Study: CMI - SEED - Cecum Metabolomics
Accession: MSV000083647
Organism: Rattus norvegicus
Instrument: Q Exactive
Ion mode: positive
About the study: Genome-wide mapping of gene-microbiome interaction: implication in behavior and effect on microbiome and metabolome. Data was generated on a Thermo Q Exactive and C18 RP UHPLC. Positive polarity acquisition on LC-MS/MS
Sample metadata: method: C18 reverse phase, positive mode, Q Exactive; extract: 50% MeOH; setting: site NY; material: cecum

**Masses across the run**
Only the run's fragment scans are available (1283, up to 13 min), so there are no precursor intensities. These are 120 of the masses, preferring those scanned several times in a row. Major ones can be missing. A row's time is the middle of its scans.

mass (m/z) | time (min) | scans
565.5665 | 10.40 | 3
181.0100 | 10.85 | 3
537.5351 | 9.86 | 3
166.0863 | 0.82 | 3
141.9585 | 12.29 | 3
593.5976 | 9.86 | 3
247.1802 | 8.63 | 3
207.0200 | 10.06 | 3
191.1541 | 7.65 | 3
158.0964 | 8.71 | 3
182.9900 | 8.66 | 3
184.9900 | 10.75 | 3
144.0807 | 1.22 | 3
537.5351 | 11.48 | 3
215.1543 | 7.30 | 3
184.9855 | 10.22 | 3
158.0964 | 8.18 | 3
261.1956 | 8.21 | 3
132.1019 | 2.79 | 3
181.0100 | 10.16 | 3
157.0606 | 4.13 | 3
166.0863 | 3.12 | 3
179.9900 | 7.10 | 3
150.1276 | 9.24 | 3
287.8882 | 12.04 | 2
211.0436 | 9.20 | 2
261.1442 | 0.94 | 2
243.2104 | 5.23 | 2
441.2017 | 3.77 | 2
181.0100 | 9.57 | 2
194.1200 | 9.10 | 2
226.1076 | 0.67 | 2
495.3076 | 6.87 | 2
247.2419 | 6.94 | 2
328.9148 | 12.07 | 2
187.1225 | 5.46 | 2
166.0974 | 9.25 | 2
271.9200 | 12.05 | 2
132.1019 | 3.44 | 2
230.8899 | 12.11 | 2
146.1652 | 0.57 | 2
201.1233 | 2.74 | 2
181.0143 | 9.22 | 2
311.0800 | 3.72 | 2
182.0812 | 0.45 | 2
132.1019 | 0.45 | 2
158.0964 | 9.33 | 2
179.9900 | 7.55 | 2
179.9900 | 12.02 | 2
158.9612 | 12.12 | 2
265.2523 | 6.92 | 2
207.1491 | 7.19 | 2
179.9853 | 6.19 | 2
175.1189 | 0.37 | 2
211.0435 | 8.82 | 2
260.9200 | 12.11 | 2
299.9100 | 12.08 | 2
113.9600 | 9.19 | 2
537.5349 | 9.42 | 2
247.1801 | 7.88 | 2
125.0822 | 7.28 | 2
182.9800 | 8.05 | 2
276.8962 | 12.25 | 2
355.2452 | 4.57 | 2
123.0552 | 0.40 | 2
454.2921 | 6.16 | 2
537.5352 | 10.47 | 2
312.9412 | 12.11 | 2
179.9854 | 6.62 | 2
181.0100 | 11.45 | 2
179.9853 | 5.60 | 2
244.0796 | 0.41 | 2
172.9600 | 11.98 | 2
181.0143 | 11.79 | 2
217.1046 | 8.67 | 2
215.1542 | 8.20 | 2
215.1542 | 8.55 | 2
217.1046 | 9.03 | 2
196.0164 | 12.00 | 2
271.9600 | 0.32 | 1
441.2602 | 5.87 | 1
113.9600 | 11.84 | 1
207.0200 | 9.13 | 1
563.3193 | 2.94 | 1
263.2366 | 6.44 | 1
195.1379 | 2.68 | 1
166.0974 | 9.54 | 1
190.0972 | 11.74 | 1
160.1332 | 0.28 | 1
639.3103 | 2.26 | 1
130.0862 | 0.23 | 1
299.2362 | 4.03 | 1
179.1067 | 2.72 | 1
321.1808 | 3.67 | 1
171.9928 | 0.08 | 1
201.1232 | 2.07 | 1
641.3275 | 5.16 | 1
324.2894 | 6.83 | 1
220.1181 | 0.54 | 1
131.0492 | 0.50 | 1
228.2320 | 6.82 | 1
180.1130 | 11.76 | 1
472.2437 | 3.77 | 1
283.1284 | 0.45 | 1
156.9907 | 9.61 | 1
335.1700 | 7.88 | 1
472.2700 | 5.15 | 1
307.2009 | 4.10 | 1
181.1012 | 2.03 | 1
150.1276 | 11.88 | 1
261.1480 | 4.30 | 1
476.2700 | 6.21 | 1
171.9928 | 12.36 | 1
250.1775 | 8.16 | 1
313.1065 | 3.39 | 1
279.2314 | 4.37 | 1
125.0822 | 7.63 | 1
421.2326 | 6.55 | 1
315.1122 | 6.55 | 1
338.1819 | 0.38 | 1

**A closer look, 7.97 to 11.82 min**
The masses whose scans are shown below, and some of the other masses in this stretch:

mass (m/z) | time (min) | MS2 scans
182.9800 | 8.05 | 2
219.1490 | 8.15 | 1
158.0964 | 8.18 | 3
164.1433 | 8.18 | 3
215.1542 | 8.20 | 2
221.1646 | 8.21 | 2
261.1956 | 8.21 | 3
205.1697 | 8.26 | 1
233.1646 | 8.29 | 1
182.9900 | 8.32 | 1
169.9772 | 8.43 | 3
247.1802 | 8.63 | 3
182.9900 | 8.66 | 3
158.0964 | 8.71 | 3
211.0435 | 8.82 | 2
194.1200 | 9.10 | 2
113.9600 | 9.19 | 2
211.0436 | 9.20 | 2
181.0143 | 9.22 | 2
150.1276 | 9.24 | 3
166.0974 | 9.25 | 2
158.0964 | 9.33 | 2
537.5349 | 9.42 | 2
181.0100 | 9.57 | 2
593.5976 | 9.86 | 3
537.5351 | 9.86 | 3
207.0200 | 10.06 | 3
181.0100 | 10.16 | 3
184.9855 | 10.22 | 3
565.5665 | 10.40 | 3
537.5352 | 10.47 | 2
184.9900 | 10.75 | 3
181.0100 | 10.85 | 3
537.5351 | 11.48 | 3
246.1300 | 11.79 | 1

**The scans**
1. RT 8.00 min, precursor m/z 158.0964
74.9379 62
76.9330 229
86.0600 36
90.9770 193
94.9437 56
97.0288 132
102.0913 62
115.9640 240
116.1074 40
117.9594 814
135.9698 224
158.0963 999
Likely inorganic or metal-containing ion.

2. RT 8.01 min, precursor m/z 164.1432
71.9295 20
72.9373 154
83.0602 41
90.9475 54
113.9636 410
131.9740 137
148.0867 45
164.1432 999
Likely inorganic or metal-containing ion.

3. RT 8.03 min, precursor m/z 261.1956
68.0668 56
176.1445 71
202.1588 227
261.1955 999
Likely formula C16H24N2O ([M+H]+, ion C16H25N2O+).

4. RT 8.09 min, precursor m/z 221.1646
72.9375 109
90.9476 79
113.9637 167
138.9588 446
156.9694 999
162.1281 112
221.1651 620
Likely inorganic or metal-containing ion.

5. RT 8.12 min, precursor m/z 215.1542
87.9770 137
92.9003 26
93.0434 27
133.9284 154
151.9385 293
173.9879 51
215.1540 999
Likely inorganic or metal-containing ion.

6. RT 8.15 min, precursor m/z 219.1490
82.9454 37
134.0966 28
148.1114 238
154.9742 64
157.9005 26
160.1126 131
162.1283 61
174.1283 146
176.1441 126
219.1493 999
Assigned ions: 174.1283 C12H16N+, 160.1126 C11H14N+, 148.1114 C10H14N+. Likely formula C13H18N2O ([M+H]+, ion C13H19N2O+).

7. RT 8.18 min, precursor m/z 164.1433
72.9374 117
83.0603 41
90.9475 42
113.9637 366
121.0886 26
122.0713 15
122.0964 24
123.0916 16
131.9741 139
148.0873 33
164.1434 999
Likely inorganic or metal-containing ion. A better scan would help confirm this.

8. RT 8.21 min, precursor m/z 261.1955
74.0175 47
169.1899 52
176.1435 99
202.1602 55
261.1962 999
Ion formula probably C16H25N2O+.

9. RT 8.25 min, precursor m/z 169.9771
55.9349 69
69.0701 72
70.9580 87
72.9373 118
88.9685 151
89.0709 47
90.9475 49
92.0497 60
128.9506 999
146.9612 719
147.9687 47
Likely inorganic or metal-containing ion.

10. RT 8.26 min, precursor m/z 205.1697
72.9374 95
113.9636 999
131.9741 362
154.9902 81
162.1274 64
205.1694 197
Ion formula probably C13H21N2+. The call may need more than this one scan. Much of the strong signal is not assigned to this ion.

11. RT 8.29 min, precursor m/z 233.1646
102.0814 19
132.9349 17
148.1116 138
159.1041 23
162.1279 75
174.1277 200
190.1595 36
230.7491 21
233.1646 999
Fragment formulas: 190.1595 C13H20N+, 174.1277 C12H16N+, 162.1279 C11H16N+, 148.1116 C10H14N+. Likely formula C14H20N2O ([M+H]+, ion C14H21N2O+).

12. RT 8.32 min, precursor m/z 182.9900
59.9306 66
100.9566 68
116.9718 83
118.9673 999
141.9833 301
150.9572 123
Likely inorganic or metal-containing ion.

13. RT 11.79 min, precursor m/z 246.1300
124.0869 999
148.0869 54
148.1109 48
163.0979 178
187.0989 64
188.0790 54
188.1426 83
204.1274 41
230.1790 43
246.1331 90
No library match. No formula scored well.

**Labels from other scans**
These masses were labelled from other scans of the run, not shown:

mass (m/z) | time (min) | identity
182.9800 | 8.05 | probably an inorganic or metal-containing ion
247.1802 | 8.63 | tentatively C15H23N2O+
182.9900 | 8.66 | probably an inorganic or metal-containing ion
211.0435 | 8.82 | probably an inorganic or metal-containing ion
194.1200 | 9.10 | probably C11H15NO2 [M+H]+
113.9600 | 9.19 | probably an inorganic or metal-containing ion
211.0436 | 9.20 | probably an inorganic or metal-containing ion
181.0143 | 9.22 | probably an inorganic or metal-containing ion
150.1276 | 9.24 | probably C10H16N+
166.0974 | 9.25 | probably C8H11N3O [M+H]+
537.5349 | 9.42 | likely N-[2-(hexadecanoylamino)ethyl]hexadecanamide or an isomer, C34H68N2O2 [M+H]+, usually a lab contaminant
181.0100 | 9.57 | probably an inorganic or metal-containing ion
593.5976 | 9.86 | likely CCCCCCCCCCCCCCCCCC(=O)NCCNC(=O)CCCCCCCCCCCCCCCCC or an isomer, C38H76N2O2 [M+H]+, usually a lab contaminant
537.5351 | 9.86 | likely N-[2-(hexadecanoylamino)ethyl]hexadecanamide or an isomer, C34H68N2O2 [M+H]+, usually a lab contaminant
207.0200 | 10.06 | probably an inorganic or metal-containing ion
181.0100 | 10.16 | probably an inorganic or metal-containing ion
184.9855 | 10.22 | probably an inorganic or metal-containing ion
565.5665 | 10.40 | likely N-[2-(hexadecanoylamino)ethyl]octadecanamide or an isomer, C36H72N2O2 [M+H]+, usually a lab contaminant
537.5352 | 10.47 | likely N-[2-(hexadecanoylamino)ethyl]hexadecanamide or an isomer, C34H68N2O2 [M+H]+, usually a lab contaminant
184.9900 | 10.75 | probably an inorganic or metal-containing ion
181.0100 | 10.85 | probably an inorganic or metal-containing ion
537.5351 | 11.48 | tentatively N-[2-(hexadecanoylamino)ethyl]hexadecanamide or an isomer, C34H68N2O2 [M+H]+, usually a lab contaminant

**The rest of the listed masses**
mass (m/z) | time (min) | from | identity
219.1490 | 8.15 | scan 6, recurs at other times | probably C13H18N2O [M+H]+ (perhaps background, or a peak's tail)
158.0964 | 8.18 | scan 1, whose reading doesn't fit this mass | unassigned
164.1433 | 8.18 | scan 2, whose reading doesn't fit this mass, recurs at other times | unassigned (perhaps background, or a peak's tail)
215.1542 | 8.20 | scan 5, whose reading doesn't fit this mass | unassigned
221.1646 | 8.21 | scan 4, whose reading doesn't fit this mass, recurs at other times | unassigned (perhaps background, or a peak's tail)
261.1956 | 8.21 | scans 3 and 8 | probably C16H24N2O [M+H]+
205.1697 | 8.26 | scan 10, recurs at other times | tentatively C13H21N2+ (the spectrum may be mixed) (perhaps background, or a peak's tail)
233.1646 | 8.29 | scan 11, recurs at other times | probably C14H20N2O [M+H]+ (perhaps background, or a peak's tail)
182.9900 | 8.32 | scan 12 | probably an inorganic or metal-containing ion
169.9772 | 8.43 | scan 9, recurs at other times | probably an inorganic or metal-containing ion (perhaps background, or a peak's tail)
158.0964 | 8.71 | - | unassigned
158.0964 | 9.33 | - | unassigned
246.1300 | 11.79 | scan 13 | unassigned